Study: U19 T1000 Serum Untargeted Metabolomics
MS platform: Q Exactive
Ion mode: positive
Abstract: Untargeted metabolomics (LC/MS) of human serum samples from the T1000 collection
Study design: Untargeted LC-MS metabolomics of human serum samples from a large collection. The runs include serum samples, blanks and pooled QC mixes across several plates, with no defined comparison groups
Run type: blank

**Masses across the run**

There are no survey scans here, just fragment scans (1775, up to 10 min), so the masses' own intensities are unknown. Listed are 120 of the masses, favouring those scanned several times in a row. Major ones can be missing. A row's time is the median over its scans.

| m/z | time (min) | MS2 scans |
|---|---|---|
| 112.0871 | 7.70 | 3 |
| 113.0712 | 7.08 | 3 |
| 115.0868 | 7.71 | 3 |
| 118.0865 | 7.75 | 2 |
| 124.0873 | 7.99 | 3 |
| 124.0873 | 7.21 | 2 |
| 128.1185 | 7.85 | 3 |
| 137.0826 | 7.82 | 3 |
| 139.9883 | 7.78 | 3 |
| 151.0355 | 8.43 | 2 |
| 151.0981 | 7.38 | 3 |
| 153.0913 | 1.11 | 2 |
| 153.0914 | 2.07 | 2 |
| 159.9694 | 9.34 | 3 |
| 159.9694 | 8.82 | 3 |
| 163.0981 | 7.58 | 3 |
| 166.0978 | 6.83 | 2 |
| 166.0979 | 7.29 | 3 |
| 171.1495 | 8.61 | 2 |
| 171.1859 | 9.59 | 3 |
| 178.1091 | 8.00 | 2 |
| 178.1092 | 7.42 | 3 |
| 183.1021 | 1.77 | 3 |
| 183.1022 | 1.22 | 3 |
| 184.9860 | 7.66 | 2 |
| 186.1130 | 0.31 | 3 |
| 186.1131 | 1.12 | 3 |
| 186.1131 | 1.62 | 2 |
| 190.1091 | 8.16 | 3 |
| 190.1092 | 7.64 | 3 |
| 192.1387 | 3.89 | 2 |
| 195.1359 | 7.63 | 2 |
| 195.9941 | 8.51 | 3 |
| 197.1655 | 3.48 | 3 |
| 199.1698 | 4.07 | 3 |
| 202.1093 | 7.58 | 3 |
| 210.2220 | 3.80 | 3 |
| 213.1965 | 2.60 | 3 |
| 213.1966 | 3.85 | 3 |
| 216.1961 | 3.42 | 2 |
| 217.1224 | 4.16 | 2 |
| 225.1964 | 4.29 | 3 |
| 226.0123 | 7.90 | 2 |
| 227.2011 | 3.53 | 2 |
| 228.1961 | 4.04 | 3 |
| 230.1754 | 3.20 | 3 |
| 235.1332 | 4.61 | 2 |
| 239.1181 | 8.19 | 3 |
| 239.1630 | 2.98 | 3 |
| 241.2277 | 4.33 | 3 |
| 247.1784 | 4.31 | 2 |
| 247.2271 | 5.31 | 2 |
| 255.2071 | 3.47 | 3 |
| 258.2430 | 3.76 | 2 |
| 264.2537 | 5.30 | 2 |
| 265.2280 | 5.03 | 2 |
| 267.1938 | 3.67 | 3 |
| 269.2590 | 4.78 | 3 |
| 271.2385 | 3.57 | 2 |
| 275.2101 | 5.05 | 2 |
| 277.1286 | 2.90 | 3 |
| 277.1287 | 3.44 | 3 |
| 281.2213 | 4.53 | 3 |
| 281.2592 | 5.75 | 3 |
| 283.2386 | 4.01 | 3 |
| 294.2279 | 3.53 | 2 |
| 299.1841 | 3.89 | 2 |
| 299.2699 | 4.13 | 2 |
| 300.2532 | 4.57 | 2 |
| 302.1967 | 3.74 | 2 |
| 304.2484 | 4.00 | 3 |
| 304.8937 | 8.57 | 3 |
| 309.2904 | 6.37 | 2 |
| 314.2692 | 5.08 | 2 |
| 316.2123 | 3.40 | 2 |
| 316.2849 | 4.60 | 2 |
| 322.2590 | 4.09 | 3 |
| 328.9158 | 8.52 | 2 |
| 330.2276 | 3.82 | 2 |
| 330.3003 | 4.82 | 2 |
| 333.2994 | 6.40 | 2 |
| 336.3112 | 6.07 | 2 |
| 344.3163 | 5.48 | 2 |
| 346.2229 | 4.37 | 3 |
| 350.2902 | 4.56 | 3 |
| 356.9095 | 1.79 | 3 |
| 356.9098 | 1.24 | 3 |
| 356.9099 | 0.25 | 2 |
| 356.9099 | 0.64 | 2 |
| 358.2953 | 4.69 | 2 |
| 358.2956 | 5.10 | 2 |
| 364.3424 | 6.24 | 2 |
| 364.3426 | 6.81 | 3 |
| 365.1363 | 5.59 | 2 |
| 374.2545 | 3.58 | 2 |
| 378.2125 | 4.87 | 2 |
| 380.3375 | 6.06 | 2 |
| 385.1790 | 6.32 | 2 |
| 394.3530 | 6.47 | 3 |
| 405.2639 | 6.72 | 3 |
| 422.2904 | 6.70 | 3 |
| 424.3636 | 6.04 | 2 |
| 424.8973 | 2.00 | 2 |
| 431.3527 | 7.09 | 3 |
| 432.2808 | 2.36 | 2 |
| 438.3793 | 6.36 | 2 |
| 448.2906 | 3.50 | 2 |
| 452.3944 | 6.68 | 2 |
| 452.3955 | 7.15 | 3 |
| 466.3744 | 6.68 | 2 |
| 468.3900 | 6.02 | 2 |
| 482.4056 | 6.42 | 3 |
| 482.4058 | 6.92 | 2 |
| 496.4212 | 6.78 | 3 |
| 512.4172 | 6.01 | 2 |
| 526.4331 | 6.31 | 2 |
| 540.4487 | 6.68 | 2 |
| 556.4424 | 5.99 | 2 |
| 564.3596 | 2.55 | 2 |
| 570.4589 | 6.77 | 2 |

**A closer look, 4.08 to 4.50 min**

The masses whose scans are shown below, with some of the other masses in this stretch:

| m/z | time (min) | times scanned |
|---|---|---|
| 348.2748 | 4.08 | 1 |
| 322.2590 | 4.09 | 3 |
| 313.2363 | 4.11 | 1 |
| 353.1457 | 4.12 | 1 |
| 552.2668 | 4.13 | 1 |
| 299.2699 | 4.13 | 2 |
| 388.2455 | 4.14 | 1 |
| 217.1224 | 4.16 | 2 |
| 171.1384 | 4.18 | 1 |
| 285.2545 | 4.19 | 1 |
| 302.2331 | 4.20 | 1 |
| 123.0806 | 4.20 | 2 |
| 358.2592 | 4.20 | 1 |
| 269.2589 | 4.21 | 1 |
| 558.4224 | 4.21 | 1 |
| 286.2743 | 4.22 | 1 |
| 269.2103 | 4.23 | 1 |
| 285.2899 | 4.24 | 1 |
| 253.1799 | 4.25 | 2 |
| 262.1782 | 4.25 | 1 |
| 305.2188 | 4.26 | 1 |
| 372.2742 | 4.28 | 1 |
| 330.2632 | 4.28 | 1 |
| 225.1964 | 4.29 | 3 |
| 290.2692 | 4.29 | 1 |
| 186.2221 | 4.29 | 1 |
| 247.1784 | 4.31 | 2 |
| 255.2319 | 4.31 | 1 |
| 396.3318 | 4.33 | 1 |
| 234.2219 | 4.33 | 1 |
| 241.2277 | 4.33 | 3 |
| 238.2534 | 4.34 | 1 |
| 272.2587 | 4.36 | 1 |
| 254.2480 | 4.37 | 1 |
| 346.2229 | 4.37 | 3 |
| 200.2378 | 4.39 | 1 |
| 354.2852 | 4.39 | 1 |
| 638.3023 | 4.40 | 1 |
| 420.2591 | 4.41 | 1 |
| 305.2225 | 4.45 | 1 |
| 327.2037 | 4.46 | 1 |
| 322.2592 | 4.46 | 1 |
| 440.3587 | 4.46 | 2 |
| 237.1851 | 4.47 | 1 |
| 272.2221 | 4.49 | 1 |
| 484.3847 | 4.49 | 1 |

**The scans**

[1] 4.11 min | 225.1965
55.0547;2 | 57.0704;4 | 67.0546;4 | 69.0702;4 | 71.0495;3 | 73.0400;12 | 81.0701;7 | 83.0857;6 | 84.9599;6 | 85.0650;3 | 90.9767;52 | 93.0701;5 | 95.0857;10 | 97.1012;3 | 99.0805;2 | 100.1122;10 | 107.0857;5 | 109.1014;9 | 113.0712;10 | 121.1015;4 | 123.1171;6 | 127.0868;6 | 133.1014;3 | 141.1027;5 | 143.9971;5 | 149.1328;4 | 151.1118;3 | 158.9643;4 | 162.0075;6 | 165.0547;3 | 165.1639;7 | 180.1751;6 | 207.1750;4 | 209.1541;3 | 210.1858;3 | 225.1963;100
Ion C13H25N2O+, likely [M+H]+ of C13H24N2O; structure open. A better scan would help confirm this. (p = 0.82).
Assigned peaks: 55.0547 = C4H7+; 57.0704 = C4H9+; 67.0546 = C5H7+; 69.0702 = C5H9+; 71.0495 = C4H7O+; 73.0400 = C2H5N2O+; 81.0701 = C6H9+; 83.0857 = C6H11+; 85.0650 = C5H9O+; 93.0701 = C7H9+; 95.0857 = C7H11+; 97.1012 = C7H13+; 99.0805 = C6H11O+; 100.1122 = C6H14N+; 107.0857 = C8H11+; 109.1014 = C8H13+; 113.0712 = C5H9N2O+; 121.1015 = C9H13+; 123.1171 = C9H15+; 127.0868 = C6H11N2O+ loss of C7H14; 133.1014 = C10H13+; 141.1027 = C7H13N2O+ loss of C6H12; 149.1328 = C11H17+ loss of C2H8N2O; 151.1118 = C10H15O+ loss of C3H10N2; 165.1639 = C12H21+ loss of CH4N2O; 180.1751 = C12H22N+ loss of CH3NO; 225.1963 = C13H25N2O+ (precursor)

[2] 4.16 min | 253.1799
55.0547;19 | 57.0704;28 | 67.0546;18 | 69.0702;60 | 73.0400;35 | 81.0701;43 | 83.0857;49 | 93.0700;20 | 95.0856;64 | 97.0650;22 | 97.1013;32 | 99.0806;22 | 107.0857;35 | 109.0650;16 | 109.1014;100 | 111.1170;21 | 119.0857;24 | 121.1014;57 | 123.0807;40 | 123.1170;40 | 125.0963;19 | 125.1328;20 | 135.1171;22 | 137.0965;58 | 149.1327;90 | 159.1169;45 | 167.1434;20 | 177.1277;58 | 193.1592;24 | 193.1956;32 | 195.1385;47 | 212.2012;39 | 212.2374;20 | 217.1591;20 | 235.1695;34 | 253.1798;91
Ion formula C15H25O3+; adduct and structure open. (p = 0.97).
Assigned peaks: 55.0547 = C4H7+; 57.0704 = C4H9+; 67.0546 = C5H7+; 69.0702 = C5H9+; 81.0701 = C6H9+; 83.0857 = C6H11+; 93.0700 = C7H9+; 95.0856 = C7H11+; 97.0650 = C6H9O+; 97.1013 = C7H13+; 99.0806 = C6H11O+; 107.0857 = C8H11+; 109.0650 = C7H9O+; 109.1014 = C8H13+; 111.1170 = C8H15+; 119.0857 = C9H11+; 121.1014 = C9H13+; 123.1170 = C9H15+; 125.0963 = C8H13O+; 125.1328 = C9H17+; 135.1171 = C10H15+; 137.0965 = C9H13O+; 149.1327 = C11H17+; 159.1169 = C12H15+; 167.1434 = C11H19O+ loss of C4H6O2; 177.1277 = C12H17O+ loss of C3H8O2; 193.1592 = C13H21O+ loss of C2H4O2; 195.1385 = C12H19O2+ loss of C3H6O; 217.1591 = C15H21O+ loss of 2 H2O; 235.1695 = C15H23O2+ loss of H2O; 253.1798 = C15H25O3+ (precursor)

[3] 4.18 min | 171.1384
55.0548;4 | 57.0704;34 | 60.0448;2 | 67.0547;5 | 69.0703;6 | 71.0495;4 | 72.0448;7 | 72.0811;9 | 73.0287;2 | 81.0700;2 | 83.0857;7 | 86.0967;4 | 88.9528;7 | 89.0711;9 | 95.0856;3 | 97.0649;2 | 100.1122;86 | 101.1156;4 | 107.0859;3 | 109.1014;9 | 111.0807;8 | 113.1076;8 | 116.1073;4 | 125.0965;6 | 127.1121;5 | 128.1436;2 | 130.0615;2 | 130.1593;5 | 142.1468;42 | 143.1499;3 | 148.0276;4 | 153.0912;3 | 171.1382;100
Ion C10H19O2+, likely [M+H]+ of C10H18O2; structure open.

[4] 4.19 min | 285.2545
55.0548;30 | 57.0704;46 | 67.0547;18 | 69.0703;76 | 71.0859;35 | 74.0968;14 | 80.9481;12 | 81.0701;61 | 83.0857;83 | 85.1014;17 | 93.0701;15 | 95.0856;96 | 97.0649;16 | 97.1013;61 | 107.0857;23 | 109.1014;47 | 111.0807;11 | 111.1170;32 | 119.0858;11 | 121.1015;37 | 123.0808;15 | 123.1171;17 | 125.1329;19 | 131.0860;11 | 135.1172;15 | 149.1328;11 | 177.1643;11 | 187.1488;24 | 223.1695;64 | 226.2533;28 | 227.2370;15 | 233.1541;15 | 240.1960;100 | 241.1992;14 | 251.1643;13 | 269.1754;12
Precursor loses C2H7N to 240.1960. By mass alone: 149.1328 C11H17+, 135.1172 C10H15+, 125.1329 C9H17+, 123.1171 C9H15+, 121.1015 C9H13+, 111.1170 C8H15+, 111.0807 C7H11O+, 109.1014 C8H13+, 107.0857 C8H11+, 97.1013 C7H13+, 97.0649 C6H9O+, 95.0856 C7H11+, 93.0701 C7H9+, 85.1014 C6H13+, 83.0857 C6H11+, 81.0701 C6H9+, 74.0968 C4H12N+, 71.0859 C5H11+, 69.0703 C5H9+, 67.0547 C5H7+, 57.0704 C4H9+, 55.0548 C4H7+. Tentative formulas, best first: C16H33N2O2+, score 0.45.

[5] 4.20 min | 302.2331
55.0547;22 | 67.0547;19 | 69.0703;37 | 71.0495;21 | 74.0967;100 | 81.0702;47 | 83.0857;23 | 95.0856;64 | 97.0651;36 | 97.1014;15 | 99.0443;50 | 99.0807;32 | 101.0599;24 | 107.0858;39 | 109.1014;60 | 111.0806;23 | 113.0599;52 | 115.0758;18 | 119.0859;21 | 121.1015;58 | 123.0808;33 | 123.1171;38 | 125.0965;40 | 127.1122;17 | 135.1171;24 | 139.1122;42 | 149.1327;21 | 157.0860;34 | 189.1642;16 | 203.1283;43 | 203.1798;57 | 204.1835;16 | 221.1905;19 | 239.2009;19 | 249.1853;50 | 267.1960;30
Ion formula C16H32NO4+; adduct and structure open. (p = 0.99).
Assigned peaks: 55.0547 = C4H7+; 67.0547 = C5H7+; 69.0703 = C5H9+; 71.0495 = C4H7O+; 81.0702 = C6H9+; 83.0857 = C6H11+; 95.0856 = C7H11+; 97.0651 = C6H9O+; 97.1014 = C7H13+; 99.0443 = C5H7O2+; 99.0807 = C6H11O+; 101.0599 = C5H9O2+; 107.0858 = C8H11+; 109.1014 = C8H13+; 111.0806 = C7H11O+; 113.0599 = C6H9O2+; 115.0758 = C6H11O2+; 119.0859 = C9H11+; 121.1015 = C9H13+; 123.1171 = C9H15+; 125.0965 = C8H13O+; 127.1122 = C8H15O+; 135.1171 = C10H15+; 139.1122 = C9H15O+; 149.1327 = C11H17+; 157.0860 = C8H13O3+; 189.1642 = C14H21+; 203.1283 = C10H19O4+ loss of C6H13N; 203.1798 = C15H23+; 221.1905 = C15H25O+; 239.2009 = C15H27O2+ loss of CH5NO2; 249.1853 = C16H25O2+ loss of 2 H2O + NH3; 267.1960 = C16H27O3+ loss of H2O + NH3

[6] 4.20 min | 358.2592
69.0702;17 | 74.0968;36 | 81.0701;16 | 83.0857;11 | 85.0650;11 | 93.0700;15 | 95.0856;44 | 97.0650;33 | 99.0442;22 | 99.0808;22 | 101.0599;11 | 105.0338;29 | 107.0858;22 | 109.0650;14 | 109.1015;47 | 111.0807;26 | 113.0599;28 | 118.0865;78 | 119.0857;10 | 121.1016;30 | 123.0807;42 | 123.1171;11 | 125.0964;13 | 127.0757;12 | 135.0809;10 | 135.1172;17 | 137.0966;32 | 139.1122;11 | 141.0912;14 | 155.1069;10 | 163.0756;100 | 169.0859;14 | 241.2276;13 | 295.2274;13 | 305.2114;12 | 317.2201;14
Best ion formula, uncertain: C19H36NO5+. (p = 0.65).
Assigned peaks: 69.0702 = C5H9+; 81.0701 = C6H9+; 83.0857 = C6H11+; 85.0650 = C5H9O+; 93.0700 = C7H9+; 95.0856 = C7H11+; 97.0650 = C6H9O+; 99.0442 = C5H7O2+; 99.0808 = C6H11O+; 101.0599 = C5H9O2+; 105.0338 = C7H5O+; 107.0858 = C8H11+; 109.0650 = C7H9O+; 109.1015 = C8H13+; 111.0807 = C7H11O+; 113.0599 = C6H9O2+; 119.0857 = C9H11+; 121.1016 = C9H13+; 123.1171 = C9H15+; 125.0964 = C8H13O+; 127.0757 = C7H11O2+; 135.0809 = C9H11O+; 135.1172 = C10H15+; 137.0966 = C9H13O+; 139.1122 = C9H15O+; 141.0912 = C8H13O2+; 155.1069 = C9H15O2+; 163.0756 = C10H11O2+; 169.0859 = C9H13O3+; 295.2274 = C18H31O3+ loss of CH5NO2; 305.2114 = C19H29O3+ loss of 2 H2O + NH3

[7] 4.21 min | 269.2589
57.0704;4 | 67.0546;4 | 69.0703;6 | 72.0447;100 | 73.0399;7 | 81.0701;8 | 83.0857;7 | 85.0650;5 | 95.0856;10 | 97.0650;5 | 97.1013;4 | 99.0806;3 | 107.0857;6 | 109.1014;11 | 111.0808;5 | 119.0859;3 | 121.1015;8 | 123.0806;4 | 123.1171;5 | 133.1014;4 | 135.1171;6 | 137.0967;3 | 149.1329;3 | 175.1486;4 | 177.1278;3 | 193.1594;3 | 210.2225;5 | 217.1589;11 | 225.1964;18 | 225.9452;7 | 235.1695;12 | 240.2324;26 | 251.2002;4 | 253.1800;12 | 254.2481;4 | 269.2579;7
By mass alone: 109.1014 C8H13+, 97.0650 C6H9O+, 95.0856 C7H11+, 83.0857 C6H11+, 81.0701 C6H9+, 73.0399 C2H5N2O+, 72.0447 C3H6NO+, 69.0703 C5H9+. Tentative formulas, best first: C16H33N2O+, score 0.40.

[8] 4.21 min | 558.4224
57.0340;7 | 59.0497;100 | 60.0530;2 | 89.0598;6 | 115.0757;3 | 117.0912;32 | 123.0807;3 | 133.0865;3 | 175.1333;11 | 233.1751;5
Best structure, with high confidence: PPG (9), CC(O)COC(C)COC(C)COC(C)COC(C)COC(C)COC(C)COC(C)COC(C)CO (C27H56O10, [M+NH4]+). (p = 0.97). Likely class: Organooxygen compounds.
Candidates for C27H56O10 [M+NH4]+, with the chance of each: 97% PPG (9), CC(O)COC(C)COC(C)COC(C)COC(C)COC(C)COC(C)COC(C)COC(C)CO; 3% none of these
Assigned peaks: 57.0340 = C3H5O+; 59.0497 = C3H7O+; 89.0598 = C4H9O2+ from *COC(C)CO; 117.0912 = C6H13O2+; 175.1333 = C9H19O3+; 233.1751 = C12H25O4+

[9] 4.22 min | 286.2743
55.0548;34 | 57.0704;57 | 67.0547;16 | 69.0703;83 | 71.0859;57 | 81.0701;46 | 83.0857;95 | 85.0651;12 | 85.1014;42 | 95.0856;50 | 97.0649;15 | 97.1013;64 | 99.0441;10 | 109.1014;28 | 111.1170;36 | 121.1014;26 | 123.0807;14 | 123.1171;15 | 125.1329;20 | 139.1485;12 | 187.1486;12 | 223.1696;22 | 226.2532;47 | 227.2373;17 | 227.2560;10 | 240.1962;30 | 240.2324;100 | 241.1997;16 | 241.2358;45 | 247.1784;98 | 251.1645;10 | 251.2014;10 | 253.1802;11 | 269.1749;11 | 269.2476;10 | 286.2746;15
Ion formula C17H36NO2+; adduct and structure open. (p = 1.00).
Assigned peaks: 55.0548 = C4H7+; 57.0704 = C4H9+; 67.0547 = C5H7+; 69.0703 = C5H9+; 71.0859 = C5H11+; 81.0701 = C6H9+; 83.0857 = C6H11+; 85.0651 = C5H9O+; 85.1014 = C6H13+; 95.0856 = C7H11+; 97.0649 = C6H9O+; 97.1013 = C7H13+; 99.0441 = C5H7O2+; 109.1014 = C8H13+; 111.1170 = C8H15+; 121.1014 = C9H13+; 123.1171 = C9H15+; 125.1329 = C9H17+; 139.1485 = C10H19+; 226.2532 = C15H32N+ loss of C2H4O2; 227.2373 = C15H31O+ loss of C2H5NO; 240.2324 = C15H30NO+ loss of C2H6O; 269.2476 = C17H33O2+ loss of NH3; 286.2746 = C17H36NO2+ (precursor)

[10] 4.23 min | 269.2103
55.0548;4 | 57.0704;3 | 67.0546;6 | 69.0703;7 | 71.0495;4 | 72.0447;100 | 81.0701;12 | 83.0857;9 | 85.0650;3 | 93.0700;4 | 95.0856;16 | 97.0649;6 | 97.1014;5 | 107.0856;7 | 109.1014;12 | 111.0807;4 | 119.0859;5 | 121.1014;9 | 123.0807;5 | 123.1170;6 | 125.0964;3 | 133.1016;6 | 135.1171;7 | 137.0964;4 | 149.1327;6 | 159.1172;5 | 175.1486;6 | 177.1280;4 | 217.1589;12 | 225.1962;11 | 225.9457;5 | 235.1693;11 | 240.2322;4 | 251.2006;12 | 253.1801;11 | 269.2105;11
Precursor loses H2O to 251.2006. By mass alone: 149.1327 C11H17+, 135.1171 C10H15+, 123.1170 C9H15+, 121.1014 C9H13+, 109.1014 C8H13+, 107.0856 C8H11+, 97.1014 C7H13+, 97.0649 C6H9O+, 95.0856 C7H11+, 83.0857 C6H11+, 81.0701 C6H9+, 69.0703 C5H9+, 67.0546 C5H7+.

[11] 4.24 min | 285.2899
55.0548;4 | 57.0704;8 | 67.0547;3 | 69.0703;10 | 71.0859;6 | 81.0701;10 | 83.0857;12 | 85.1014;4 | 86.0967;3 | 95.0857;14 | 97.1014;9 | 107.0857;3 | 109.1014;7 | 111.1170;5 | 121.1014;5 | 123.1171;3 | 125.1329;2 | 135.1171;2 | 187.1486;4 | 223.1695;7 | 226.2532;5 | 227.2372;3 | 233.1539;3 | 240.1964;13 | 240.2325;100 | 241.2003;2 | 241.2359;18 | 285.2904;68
Ion C17H37N2O+, likely [M+H]+ of C17H36N2O; structure open. A better scan would help confirm this. (p = 0.84).
Candidates for C17H36N2O [M+H]+, with the chance of each: 16% N-[3-(Dimethylamino)propyl]dodecanamide, CCCCCCCCCCCC(=O)NCCCN(C)C; 84% none of these
Assigned peaks: 57.0704 = C4H9+; 69.0703 = C5H9+; 71.0859 = C5H11+; 81.0701 = C6H9+; 83.0857 = C6H11+; 85.1014 = C6H13+; 95.0857 = C7H11+; 97.1014 = C7H13+; 109.1014 = C8H13+; 111.1170 = C8H15+; 121.1014 = C9H13+; 226.2532 = C15H32N+ loss of C2H5NO; 240.2325 = C15H30NO+ loss of C2H7N; 285.2904 = C17H37N2O+ (precursor)

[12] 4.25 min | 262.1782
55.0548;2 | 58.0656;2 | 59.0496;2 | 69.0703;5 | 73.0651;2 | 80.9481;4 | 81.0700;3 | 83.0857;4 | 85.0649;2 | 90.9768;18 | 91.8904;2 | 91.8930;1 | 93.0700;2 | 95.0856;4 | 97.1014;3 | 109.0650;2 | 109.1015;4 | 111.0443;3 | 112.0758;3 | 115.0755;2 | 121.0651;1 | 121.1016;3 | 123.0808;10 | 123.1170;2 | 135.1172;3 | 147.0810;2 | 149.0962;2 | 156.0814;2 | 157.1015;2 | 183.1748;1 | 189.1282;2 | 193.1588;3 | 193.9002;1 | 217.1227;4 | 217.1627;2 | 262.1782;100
Reads as inorganic or metal-containing ion. A better scan would help confirm this. (p = 0.78)

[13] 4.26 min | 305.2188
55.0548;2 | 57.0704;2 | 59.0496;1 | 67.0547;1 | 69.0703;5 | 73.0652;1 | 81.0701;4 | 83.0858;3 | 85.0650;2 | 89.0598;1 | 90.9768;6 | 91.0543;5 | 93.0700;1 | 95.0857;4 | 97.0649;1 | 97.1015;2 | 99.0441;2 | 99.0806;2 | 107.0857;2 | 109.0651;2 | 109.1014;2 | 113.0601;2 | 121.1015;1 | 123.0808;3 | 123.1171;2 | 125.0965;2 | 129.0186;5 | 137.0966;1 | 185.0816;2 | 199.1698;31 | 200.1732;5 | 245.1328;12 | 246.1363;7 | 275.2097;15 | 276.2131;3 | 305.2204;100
By mass alone: 125.0965 C8H13O+, 123.1171 C9H15+, 113.0601 C6H9O2+, 109.1014 C8H13+, 109.0651 C7H9O+, 107.0857 C8H11+, 99.0806 C6H11O+, 99.0441 C5H7O2+, 97.1015 C7H13+, 95.0857 C7H11+, 91.0543 C7H7+, 85.0650 C5H9O+, 83.0858 C6H11+, 81.0701 C6H9+, 69.0703 C5H9+, 57.0704 C4H9+.

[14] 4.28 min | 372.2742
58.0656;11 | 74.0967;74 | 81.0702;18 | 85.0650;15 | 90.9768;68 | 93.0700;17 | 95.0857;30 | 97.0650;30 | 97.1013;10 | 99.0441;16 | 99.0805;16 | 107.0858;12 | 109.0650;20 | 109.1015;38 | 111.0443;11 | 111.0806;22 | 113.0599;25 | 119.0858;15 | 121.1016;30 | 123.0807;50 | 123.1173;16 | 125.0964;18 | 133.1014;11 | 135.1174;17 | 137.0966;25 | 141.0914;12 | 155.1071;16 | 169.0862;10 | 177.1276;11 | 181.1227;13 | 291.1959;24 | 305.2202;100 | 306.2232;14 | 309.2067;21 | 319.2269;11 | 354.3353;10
Ion formula C20H38NO5+; adduct and structure open. (p = 1.00).
Assigned peaks: 81.0702 = C6H9+; 85.0650 = C5H9O+; 93.0700 = C7H9+; 95.0857 = C7H11+; 97.0650 = C6H9O+; 97.1013 = C7H13+; 99.0441 = C5H7O2+; 99.0805 = C6H11O+; 107.0858 = C8H11+; 109.0650 = C7H9O+; 109.1015 = C8H13+; 111.0443 = C6H7O2+; 111.0806 = C7H11O+; 113.0599 = C6H9O2+; 119.0858 = C9H11+; 121.1016 = C9H13+; 123.1173 = C9H15+; 125.0964 = C8H13O+; 133.1014 = C10H13+; 135.1174 = C10H15+; 137.0966 = C9H13O+; 141.0914 = C8H13O2+; 155.1071 = C9H15O2+; 169.0862 = C9H13O3+; 177.1276 = C12H17O+; 181.1227 = C11H17O2+; 291.1959 = C18H27O3+; 309.2067 = C18H29O4+; 319.2269 = C20H31O3+ loss of 2 H2O + NH3

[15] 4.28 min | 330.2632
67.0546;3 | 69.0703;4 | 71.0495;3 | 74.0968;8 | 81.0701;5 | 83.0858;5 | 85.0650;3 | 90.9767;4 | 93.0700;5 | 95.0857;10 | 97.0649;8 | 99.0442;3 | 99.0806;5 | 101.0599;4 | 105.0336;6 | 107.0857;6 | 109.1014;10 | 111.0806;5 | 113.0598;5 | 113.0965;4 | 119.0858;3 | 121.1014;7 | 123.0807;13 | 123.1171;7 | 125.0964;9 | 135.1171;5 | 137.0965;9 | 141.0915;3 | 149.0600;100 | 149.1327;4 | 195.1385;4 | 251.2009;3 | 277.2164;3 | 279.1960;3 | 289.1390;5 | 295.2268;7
Ion C18H36NO4+, likely [M+NH4]+ of C18H32O4; structure open. (p = 0.92).
Assigned peaks: 69.0703 = C5H9+; 81.0701 = C6H9+; 83.0858 = C6H11+; 93.0700 = C7H9+; 95.0857 = C7H11+; 97.0649 = C6H9O+; 99.0806 = C6H11O+; 105.0336 = C7H5O+; 107.0857 = C8H11+; 109.1014 = C8H13+; 111.0806 = C7H11O+; 113.0598 = C6H9O2+; 113.0965 = C7H13O+; 121.1014 = C9H13+; 123.1171 = C9H15+; 125.0964 = C8H13O+; 135.1171 = C10H15+; 137.0965 = C9H13O+; 149.0600 = C9H9O2+; 295.2268 = C18H31O3+ loss of H2O + NH3

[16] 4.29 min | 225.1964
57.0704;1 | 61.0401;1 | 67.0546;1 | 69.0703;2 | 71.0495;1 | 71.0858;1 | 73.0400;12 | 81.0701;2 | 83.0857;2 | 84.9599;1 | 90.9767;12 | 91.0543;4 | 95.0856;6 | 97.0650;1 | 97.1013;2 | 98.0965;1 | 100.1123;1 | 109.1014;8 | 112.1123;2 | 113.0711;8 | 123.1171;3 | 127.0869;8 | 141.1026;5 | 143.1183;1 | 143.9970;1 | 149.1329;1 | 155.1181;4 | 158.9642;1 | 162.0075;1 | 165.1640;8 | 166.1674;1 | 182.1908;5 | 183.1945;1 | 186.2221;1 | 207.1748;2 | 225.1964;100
Ion C13H25N2O+, likely [M+H]+ of C13H24N2O; structure open. A better scan would help confirm this. (p = 0.82).
Assigned peaks: 57.0704 = C4H9+; 67.0546 = C5H7+; 69.0703 = C5H9+; 71.0495 = C4H7O+; 71.0858 = C5H11+; 73.0400 = C2H5N2O+; 81.0701 = C6H9+; 83.0857 = C6H11+; 91.0543 = C7H7+; 95.0856 = C7H11+; 97.0650 = C6H9O+; 97.1013 = C7H13+; 98.0965 = C6H12N+; 100.1123 = C6H14N+; 109.1014 = C8H13+; 112.1123 = C7H14N+; 113.0711 = C5H9N2O+; 123.1171 = C9H15+; 127.0869 = C6H11N2O+ loss of C7H14; 141.1026 = C7H13N2O+ loss of C6H12; 143.1183 = C7H15N2O+ loss of C6H10; 149.1329 = C11H17+ loss of C2H8N2O; 155.1181 = C8H15N2O+ loss of C5H10; 165.1640 = C12H21+ loss of CH4N2O; 182.1908 = C12H24N+ loss of HNCO; 225.1964 = C13H25N2O+ (precursor)

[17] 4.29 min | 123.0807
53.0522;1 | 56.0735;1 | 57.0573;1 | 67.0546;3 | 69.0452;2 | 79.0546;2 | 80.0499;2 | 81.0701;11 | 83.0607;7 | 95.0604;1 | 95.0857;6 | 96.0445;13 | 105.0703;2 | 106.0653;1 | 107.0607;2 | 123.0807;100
Ion C8H11O+, likely [M+H]+ of C8H10O; structure open.

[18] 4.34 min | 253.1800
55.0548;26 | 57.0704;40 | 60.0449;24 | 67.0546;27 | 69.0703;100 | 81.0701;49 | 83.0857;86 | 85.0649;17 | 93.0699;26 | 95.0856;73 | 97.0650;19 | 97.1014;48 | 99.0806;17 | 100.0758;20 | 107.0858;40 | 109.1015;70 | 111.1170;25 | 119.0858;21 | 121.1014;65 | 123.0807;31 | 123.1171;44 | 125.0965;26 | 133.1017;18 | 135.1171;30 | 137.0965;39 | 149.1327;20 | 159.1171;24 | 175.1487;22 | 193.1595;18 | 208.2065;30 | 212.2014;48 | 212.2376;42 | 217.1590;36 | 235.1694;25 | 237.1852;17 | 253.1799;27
Ion C15H25O3+, likely [M+H]+ of C15H24O3; structure open. (p = 0.84).
Assigned peaks: 55.0548 = C4H7+; 57.0704 = C4H9+; 67.0546 = C5H7+; 69.0703 = C5H9+; 81.0701 = C6H9+; 83.0857 = C6H11+; 85.0649 = C5H9O+; 93.0699 = C7H9+; 95.0856 = C7H11+; 97.0650 = C6H9O+; 97.1014 = C7H13+; 99.0806 = C6H11O+; 107.0858 = C8H11+; 109.1015 = C8H13+; 111.1170 = C8H15+; 119.0858 = C9H11+; 121.1014 = C9H13+; 123.1171 = C9H15+; 125.0965 = C8H13O+; 133.1017 = C10H13+; 135.1171 = C10H15+; 137.0965 = C9H13O+; 149.1327 = C11H17+; 159.1171 = C12H15+; 175.1487 = C13H19+ loss of C2H6O3; 193.1595 = C13H21O+ loss of C2H4O2; 217.1590 = C15H21O+ loss of 2 H2O; 235.1694 = C15H23O2+ loss of H2O; 253.1799 = C15H25O3+ (precursor)

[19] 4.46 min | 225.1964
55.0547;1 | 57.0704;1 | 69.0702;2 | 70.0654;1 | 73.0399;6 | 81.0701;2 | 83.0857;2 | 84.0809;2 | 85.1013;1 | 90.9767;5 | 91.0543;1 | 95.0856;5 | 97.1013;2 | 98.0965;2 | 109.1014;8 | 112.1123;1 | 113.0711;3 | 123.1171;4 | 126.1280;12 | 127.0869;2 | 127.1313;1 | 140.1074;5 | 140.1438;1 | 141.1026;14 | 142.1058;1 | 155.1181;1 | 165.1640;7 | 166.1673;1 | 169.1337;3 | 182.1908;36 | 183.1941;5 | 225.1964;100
Ion C13H25N2O+, likely [M+H]+ of C13H24N2O; structure open. (p = 0.91).
Assigned peaks: 69.0702 = C5H9+; 73.0399 = C2H5N2O+; 81.0701 = C6H9+; 83.0857 = C6H11+; 84.0809 = C5H10N+; 95.0856 = C7H11+; 97.1013 = C7H13+; 98.0965 = C6H12N+; 109.1014 = C8H13+; 112.1123 = C7H14N+; 113.0711 = C5H9N2O+; 123.1171 = C9H15+; 126.1280 = C8H16N+ loss of C5H9NO; 127.0869 = C6H11N2O+ loss of C7H14; 140.1074 = C8H14NO+ loss of C5H11N; 141.1026 = C7H13N2O+ loss of C6H12; 165.1640 = C12H21+ loss of CH4N2O; 169.1337 = C9H17N2O+ loss of C4H8; 182.1908 = C12H24N+ loss of HNCO; 225.1964 = C13H25N2O+ (precursor)

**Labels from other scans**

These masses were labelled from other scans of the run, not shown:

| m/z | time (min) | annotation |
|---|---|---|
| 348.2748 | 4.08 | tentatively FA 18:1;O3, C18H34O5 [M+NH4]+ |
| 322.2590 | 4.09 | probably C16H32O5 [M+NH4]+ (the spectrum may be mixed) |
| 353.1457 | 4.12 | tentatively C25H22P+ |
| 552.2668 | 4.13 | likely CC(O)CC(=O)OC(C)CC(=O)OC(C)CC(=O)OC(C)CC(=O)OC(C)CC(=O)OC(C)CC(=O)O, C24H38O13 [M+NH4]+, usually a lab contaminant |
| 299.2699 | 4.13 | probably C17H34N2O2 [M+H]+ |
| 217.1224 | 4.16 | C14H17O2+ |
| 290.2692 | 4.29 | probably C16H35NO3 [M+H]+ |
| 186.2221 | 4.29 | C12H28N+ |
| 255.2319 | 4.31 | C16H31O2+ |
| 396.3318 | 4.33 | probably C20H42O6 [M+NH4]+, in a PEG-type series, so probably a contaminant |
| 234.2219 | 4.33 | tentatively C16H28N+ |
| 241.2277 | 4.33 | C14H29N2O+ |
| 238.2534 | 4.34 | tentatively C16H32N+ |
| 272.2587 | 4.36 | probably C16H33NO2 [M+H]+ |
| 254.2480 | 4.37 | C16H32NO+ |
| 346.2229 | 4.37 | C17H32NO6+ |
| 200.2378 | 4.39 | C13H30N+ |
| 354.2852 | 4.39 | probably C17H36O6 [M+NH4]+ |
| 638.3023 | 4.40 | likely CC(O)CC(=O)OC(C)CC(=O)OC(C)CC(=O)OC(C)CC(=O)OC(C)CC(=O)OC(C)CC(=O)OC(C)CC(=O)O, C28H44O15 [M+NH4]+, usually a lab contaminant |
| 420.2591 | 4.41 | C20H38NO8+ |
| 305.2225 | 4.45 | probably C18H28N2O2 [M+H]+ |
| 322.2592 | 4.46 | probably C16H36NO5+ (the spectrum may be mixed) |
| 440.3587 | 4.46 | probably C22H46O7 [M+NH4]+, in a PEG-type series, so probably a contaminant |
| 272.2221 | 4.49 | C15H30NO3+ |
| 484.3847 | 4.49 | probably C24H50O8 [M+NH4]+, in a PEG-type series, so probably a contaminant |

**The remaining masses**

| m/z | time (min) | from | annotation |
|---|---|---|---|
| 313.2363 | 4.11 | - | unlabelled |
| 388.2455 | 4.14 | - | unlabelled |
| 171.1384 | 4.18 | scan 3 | probably C10H18O2 [M+H]+ |
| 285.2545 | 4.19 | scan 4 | unlabelled |
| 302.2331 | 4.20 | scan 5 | C16H32NO4+ |
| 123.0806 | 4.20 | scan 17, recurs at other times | probably C8H10O [M+H]+ (perhaps background, or a peak's tail) |
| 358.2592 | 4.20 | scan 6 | tentatively C19H36NO5+ |
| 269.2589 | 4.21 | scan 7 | unlabelled |
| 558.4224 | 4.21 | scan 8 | PPG (9), C27H56O10 [M+NH4]+, usually a lab contaminant |
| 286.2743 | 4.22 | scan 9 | C17H36NO2+ |
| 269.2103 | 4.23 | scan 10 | unlabelled |
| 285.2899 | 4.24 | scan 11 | probably C17H36N2O [M+H]+ |
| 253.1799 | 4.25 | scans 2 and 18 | probably C15H24O3 [M+H]+ |
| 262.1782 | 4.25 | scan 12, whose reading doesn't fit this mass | unlabelled |
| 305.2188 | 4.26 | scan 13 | unlabelled |
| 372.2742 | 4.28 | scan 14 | C20H38NO5+ |
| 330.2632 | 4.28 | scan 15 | probably C18H32O4 [M+NH4]+ |
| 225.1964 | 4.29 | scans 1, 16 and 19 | probably C13H24N2O [M+H]+ |
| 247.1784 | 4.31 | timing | probably [M+Na]+ of the molecule that gives 225.1964 (C13H24N2O) |
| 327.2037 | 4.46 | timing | probably [M+Na]+ of the molecule that gives 305.2225 (C18H28N2O2) |
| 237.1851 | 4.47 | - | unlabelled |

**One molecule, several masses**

- At 4.29 min, 2 masses probably come from one molecule, C13H24N2O: 225.1964 [M+H]+ and 247.1784 [M+Na]+.
- At 4.45 min, 2 masses probably come from one molecule, C18H28N2O2: 305.2225 [M+H]+ and 327.2037 [M+Na]+.